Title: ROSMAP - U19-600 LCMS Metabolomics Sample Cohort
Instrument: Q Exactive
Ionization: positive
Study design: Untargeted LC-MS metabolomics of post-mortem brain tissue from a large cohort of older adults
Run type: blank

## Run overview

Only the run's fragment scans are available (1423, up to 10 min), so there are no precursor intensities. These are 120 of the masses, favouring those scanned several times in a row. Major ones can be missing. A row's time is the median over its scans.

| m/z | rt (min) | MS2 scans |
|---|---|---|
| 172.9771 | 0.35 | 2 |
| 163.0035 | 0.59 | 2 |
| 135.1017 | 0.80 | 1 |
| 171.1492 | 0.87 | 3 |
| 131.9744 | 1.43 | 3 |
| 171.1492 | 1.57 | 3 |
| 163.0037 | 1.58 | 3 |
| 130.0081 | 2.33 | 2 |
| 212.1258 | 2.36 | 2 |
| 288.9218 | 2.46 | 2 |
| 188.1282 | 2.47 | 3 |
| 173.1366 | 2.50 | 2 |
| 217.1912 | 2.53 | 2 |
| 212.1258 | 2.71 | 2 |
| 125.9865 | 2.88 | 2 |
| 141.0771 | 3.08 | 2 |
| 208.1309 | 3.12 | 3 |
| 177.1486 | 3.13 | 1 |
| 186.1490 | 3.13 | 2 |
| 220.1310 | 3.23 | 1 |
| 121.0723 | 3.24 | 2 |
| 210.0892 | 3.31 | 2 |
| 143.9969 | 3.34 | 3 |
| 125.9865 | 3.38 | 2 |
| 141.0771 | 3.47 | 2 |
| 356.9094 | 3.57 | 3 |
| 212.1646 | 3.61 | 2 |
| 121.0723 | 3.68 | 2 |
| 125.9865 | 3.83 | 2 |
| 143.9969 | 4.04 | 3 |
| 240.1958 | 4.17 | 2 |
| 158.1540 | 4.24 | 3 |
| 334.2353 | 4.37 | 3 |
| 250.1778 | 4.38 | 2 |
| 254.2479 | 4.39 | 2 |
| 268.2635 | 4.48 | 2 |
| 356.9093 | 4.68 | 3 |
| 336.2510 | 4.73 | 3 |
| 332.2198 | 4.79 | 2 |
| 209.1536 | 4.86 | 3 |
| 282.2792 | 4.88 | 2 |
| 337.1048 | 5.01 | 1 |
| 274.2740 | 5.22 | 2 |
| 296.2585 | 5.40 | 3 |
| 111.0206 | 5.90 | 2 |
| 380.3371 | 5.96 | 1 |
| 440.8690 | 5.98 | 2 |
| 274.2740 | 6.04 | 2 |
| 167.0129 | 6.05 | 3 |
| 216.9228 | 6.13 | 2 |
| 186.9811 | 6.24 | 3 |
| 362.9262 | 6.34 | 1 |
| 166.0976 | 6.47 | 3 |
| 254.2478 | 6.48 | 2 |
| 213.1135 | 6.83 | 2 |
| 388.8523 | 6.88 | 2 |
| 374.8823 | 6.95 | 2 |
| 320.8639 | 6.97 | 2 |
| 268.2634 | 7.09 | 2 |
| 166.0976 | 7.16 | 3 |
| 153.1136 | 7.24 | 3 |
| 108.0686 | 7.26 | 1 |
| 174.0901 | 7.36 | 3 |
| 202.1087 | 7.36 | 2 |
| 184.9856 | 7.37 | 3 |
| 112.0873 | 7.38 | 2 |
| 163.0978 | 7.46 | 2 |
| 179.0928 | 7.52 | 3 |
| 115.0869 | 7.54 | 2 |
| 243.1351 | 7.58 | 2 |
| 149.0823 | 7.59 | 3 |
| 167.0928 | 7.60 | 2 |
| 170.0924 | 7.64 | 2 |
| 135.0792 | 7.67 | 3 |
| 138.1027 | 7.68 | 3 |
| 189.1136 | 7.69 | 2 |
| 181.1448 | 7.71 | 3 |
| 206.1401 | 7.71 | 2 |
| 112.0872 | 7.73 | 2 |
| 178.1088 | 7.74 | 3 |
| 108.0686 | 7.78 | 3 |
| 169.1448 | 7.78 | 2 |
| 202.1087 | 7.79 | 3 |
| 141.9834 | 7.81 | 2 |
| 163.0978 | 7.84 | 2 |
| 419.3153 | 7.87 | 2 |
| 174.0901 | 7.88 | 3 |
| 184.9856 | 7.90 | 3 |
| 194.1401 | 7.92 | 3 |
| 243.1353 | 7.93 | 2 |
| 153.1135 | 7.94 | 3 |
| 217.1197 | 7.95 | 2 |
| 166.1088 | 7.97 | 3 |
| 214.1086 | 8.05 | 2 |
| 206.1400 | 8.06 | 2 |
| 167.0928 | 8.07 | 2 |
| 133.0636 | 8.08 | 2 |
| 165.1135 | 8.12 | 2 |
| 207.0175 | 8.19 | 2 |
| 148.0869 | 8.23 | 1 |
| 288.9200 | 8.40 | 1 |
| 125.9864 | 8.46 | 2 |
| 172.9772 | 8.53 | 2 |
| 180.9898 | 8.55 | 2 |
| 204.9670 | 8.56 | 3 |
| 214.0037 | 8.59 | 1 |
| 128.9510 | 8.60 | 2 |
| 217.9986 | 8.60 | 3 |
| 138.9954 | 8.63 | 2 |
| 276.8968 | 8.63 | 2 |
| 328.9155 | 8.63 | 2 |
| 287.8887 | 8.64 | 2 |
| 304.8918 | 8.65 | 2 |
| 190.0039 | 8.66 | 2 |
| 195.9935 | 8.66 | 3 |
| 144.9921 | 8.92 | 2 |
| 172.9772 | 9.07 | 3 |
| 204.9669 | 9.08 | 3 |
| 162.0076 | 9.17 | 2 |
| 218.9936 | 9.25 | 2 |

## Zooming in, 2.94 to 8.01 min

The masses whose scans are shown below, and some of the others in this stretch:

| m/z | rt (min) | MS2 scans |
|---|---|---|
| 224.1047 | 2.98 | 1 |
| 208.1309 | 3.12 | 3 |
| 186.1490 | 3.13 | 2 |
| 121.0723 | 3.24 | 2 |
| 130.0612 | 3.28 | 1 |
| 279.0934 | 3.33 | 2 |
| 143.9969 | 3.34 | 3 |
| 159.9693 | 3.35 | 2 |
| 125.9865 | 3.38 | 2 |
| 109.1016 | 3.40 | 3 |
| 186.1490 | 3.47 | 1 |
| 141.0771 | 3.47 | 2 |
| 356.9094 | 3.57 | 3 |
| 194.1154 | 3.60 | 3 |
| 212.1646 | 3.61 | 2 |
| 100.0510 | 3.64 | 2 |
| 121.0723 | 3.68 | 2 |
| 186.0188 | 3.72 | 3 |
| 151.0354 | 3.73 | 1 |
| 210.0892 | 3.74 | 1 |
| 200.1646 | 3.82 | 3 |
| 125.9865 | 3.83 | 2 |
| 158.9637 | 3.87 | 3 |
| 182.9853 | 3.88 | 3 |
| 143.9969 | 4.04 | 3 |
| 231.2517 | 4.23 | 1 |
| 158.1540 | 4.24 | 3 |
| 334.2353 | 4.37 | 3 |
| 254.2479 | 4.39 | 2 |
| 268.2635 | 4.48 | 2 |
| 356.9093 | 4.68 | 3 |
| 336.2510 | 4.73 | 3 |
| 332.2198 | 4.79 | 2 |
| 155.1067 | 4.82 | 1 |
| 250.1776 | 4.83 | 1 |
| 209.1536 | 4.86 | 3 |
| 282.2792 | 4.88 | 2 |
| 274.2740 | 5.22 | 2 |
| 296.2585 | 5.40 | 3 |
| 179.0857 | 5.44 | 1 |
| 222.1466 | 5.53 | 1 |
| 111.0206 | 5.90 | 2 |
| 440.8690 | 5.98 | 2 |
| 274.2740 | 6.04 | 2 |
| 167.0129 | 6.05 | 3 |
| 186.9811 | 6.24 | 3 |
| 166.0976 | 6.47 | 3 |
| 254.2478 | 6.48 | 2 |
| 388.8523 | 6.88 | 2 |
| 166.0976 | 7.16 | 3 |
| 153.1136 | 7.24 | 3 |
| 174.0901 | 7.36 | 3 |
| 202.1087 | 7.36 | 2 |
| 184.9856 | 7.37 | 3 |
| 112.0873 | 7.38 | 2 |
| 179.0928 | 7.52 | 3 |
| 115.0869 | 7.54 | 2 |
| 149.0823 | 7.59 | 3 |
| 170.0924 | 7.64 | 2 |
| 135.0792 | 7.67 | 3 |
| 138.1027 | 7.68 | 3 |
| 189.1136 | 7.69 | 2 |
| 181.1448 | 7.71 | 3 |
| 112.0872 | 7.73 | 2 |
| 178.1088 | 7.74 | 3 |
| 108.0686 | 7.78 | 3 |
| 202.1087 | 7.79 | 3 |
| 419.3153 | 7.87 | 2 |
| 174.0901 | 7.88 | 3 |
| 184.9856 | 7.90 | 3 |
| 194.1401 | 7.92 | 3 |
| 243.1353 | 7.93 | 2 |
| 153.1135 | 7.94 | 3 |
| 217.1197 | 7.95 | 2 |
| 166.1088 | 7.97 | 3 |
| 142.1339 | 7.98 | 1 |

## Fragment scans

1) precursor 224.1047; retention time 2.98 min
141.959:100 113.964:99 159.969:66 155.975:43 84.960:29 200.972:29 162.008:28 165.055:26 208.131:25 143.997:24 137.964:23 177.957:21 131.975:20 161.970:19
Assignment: Tentative composition C10H19KNO2+. Another ion of the same compound would help confirm this. Much of the strong signal is not assigned to this ion.

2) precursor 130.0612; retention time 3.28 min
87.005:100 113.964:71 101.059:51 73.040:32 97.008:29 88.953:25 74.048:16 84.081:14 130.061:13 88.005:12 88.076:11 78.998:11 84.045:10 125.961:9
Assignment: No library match. Formula: undetermined. Fragments with one fitting formula: 84.045 C4H6NO+, 73.040 C2H5N2O+.

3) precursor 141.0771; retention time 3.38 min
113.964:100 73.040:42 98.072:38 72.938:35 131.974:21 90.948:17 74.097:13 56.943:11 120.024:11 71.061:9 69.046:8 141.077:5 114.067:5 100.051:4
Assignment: Tentative composition C5H9N4O+. Much of the strong signal is not assigned to this ion.

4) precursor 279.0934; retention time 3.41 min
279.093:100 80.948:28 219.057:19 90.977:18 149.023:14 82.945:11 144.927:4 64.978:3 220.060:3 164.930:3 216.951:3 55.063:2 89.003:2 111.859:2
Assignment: Ion formula C18H16OP+; adduct and structure open. This scan alone may not settle the call.

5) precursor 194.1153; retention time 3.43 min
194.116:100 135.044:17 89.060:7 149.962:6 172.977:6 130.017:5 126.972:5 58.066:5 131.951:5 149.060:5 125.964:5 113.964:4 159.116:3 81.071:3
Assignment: Likely inorganic or metal-containing ion. This scan alone may not settle the call. Estimated probability 0.78.

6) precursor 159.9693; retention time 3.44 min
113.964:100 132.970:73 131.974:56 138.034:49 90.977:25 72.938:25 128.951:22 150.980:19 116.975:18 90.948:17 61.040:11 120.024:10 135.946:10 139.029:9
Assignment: Likely inorganic or metal-containing ion. Estimated probability 0.80.

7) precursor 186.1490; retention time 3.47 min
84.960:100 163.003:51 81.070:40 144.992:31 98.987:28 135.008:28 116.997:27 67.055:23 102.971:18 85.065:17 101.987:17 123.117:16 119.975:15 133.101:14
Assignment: Ion formula C10H20NO2+; adduct and structure open. Much of the strong signal is not assigned to this ion.

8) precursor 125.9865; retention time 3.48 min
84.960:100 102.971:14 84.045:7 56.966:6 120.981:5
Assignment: Probably not a sample metabolite as such: calcium adduct ion, CaC3H4NO2+. Estimated probability 0.65.

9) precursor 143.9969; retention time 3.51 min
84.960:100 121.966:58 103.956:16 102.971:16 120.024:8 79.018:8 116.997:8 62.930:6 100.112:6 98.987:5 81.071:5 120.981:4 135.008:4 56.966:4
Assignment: Likely inorganic or metal-containing ion. Estimated probability 0.80.

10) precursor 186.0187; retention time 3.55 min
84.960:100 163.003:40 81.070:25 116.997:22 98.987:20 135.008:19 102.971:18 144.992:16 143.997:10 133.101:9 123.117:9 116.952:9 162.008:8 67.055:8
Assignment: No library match. Formula: undetermined.

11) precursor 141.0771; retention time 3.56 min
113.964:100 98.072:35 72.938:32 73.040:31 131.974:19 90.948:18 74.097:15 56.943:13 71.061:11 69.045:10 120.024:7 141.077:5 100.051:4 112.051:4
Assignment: Tentative composition C5H9N4O+. Much of the strong signal is not assigned to this ion.

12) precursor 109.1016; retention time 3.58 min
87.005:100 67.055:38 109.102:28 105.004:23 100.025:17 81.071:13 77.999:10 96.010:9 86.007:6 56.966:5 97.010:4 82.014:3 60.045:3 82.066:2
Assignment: Ion formula C8H13+; adduct and structure open. May be an in-source fragment. Much of the strong signal is not assigned to this ion.

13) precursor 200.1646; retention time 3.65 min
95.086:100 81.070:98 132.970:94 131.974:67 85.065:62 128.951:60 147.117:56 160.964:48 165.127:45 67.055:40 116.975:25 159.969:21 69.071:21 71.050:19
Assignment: Tentative composition C11H22NO2+. Estimated probability 0.56.
Peak formulas, by exact mass: 165.127 C11H17O+ loss of H2O + NH3; 147.117 C11H15+ loss of 2 H2O + NH3; 95.086 C7H11+ loss of C4H11NO2; 85.065 C5H9O+ loss of C6H13NO; 81.070 C6H9+ loss of C5H13NO2; 71.050 C4H7O+ loss of C7H15NO; 69.071 C5H9+ loss of C6H13NO2; 67.055 C5H7+ loss of C6H15NO2

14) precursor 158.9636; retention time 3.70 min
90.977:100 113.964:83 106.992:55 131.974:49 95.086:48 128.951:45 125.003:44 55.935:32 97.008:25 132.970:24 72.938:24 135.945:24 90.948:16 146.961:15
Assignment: Likely salt cluster ion. Estimated probability 0.80.

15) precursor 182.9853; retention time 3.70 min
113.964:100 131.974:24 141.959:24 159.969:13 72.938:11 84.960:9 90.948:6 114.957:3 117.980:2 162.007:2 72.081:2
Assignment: Likely inorganic or metal-containing ion. Estimated probability 0.80.

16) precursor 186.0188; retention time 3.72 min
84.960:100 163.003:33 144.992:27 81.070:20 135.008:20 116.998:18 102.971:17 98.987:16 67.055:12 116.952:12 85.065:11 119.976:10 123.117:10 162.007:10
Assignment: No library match. Formula: undetermined.

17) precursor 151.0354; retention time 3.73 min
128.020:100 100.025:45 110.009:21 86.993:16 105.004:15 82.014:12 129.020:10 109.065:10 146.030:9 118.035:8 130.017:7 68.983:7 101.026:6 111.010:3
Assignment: Probably not a sample metabolite as such: magnesium adduct ion, MgC5H7N2O2+. Estimated probability 0.79.

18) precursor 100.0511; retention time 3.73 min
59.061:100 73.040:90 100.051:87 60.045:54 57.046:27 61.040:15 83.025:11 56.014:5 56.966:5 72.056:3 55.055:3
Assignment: Tentative composition C3H6N3O+. The call may need more than this one scan. Estimated probability 0.75.
Peak formulas, by exact mass: 100.051 C3H6N3O+ precursor; 83.025 C3H3N2O+ loss of NH3; 73.040 C2H5N2O+ loss of HCN; 60.045 C2H6NO+ loss of CN2; 57.046 C2H5N2+ loss of HNCO; 56.014 C2H2NO+ loss of CH4N2
Candidates for C3H5N3O [M+H]+, with the chance of each: cyanomethylurea, N#CCNC(N)=O, p=11%; 5-amino-1H-imidazol-4-ol, Nc1[nH]cnc1O, p=4%; N=C1OC(=N)C1N (in silico), p=4%; 4-amino-1,3-dihydroimidazol-2-one, Nc1c[nH]c(=O)[nH]1, p=3%; 2,5-dihydro-1H-1,3,5-triazin-6-one, O=C1NC=NCN1, p=3%; none of these, p=75%

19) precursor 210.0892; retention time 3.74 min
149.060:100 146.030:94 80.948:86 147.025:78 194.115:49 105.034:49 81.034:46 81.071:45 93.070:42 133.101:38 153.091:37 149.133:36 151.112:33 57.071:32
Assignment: Tentative composition C9H17KNO2+. Another ion of the same compound would help confirm this.

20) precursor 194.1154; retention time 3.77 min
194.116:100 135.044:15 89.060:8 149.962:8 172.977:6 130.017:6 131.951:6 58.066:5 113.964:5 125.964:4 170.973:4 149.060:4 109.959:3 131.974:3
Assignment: Likely inorganic or metal-containing ion. This scan alone may not settle the call. Estimated probability 0.78.

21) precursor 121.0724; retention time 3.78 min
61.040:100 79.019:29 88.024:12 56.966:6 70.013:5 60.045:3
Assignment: Tentative composition C2H9N4O2+. Estimated probability 0.90.

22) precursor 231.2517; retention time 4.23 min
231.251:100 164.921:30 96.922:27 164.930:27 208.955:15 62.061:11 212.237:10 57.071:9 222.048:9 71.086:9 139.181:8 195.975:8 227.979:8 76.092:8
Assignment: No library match. Formula: undetermined.

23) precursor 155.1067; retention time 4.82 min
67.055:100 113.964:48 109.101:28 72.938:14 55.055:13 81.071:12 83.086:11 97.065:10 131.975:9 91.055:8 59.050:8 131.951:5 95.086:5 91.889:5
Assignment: Ion C9H15O2+, likely [M+H]+ of C9H14O2; structure open. Estimated probability 0.89.
Peak formulas, by exact mass: 109.101 C8H13+ loss of CH2O2; 97.065 C6H9O+ loss of C3H6O; 95.086 C7H11+ loss of C2H4O2; 91.055 C7H7+; 83.086 C6H11+ loss of C3H4O2; 81.071 C6H9+ loss of C3H6O2; 67.055 C5H7+ loss of C4H8O2; 59.050 C3H7O+ loss of C6H8O; 55.055 C4H7+ loss of C5H8O2

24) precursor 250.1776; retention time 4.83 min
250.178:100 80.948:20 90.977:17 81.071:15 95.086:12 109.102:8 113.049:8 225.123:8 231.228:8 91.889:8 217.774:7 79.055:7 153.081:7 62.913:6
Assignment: Ion formula C13H25NNaO2+; adduct and structure open. Another ion of the same compound would help confirm this.

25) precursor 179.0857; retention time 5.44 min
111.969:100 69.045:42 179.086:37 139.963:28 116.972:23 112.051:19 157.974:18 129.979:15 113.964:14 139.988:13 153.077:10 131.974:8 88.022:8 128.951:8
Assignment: Likely inorganic or metal-containing ion. Estimated probability 0.80.

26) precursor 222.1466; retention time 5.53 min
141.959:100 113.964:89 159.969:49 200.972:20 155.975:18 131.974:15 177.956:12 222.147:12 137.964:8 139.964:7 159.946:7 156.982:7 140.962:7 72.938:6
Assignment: Likely inorganic or metal-containing ion. Estimated probability 0.80.

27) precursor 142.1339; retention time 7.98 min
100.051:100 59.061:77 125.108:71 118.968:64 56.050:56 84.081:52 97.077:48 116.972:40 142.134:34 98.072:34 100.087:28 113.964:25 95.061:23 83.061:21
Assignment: Ion formula C7H16N3+; adduct and structure open. Estimated probability 0.96.
Peak formulas, by exact mass: 142.134 C7H16N3+ precursor; 125.108 C7H13N2+ loss of NH3; 100.087 C4H10N3+ loss of C3H6; 98.072 C4H8N3+ loss of C3H8; 97.077 C5H9N2+ loss of C2H7N; 84.081 C5H10N+ loss of C2H6N2; 83.061 C4H7N2+ loss of C3H9N; 59.061 C2H7N2+ loss of C5H9N; 56.050 C3H6N+ loss of C4H10N2

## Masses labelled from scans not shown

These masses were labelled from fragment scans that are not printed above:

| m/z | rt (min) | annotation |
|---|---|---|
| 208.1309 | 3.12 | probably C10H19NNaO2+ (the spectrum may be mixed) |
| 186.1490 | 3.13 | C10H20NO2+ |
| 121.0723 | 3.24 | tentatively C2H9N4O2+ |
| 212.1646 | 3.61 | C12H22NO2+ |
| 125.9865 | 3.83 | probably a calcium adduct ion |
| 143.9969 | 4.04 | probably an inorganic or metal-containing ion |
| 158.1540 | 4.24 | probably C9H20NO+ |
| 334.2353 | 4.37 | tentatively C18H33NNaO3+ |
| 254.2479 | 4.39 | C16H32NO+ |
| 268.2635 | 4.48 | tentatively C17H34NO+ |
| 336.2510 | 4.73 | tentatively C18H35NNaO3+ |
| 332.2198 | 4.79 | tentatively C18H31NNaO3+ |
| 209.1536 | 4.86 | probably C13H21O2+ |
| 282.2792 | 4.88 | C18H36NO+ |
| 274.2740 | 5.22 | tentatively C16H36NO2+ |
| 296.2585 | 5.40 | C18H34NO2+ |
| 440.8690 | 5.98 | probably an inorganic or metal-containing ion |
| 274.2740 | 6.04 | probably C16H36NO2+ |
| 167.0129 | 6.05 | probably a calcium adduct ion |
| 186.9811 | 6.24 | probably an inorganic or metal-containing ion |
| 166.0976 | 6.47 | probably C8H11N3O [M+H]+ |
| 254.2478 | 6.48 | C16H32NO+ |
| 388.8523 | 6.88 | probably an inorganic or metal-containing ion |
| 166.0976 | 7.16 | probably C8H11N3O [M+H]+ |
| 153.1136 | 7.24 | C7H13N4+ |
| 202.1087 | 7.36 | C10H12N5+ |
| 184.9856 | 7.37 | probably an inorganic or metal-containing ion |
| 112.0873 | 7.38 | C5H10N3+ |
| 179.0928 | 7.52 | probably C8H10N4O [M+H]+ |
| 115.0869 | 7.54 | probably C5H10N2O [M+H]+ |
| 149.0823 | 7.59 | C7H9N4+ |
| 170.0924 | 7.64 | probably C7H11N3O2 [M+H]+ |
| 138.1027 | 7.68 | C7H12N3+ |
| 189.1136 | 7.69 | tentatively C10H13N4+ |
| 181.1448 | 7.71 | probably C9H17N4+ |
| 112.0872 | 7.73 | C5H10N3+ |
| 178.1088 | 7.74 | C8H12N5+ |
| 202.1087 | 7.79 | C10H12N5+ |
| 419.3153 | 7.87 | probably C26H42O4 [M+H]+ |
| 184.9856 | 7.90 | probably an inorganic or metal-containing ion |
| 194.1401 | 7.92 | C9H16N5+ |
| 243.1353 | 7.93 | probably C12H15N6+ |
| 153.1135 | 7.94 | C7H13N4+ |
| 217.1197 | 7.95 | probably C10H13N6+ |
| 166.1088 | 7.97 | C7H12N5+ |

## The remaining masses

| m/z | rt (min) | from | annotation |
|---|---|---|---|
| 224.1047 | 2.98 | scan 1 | tentatively C10H19KNO2+ (the spectrum may be mixed) |
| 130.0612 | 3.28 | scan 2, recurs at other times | unlabelled (perhaps background, or a peak's tail) |
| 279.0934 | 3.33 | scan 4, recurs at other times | probably C18H16OP+ (perhaps background, or a peak's tail) |
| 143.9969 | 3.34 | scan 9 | probably an inorganic or metal-containing ion |
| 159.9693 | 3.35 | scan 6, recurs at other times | probably an inorganic or metal-containing ion (perhaps background, or a peak's tail) |
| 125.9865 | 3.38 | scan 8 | probably a calcium adduct ion |
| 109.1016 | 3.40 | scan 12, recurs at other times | probably C8H13+ (the spectrum may be mixed) (perhaps background, or a peak's tail) |
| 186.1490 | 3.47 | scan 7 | probably C10H20NO2+ (the spectrum may be mixed) |
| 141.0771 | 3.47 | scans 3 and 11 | tentatively C5H9N4O+ (the spectrum may be mixed) |
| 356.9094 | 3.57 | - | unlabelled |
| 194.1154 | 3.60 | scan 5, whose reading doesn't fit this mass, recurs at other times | unlabelled (perhaps background, or a peak's tail) |
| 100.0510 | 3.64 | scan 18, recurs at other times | tentatively C3H6N3O+ (perhaps background, or a peak's tail) |
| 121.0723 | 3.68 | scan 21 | tentatively C2H9N4O2+ |
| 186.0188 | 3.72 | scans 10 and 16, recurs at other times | unlabelled (perhaps background, or a peak's tail) |
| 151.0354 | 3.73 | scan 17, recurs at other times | probably a magnesium adduct ion (perhaps background, or a peak's tail) |
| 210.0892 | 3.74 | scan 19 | tentatively C9H17KNO2+ |
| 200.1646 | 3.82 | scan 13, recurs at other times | tentatively C11H22NO2+ (perhaps background, or a peak's tail) |
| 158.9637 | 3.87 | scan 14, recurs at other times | probably a salt cluster ion (perhaps background, or a peak's tail) |
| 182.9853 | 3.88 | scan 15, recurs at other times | probably an inorganic or metal-containing ion (perhaps background, or a peak's tail) |
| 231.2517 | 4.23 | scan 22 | unlabelled |
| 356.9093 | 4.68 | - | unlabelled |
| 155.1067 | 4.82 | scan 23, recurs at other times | probably C9H14O2 [M+H]+ (perhaps background, or a peak's tail) |
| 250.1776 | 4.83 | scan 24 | probably C13H25NNaO2+ |
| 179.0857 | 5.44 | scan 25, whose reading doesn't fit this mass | unlabelled |
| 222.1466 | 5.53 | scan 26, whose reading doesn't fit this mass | unlabelled |
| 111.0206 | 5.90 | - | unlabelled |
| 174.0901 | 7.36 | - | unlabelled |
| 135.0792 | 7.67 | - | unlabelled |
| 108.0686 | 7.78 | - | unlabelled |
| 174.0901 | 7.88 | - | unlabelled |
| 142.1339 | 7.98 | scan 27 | C7H16N3+ |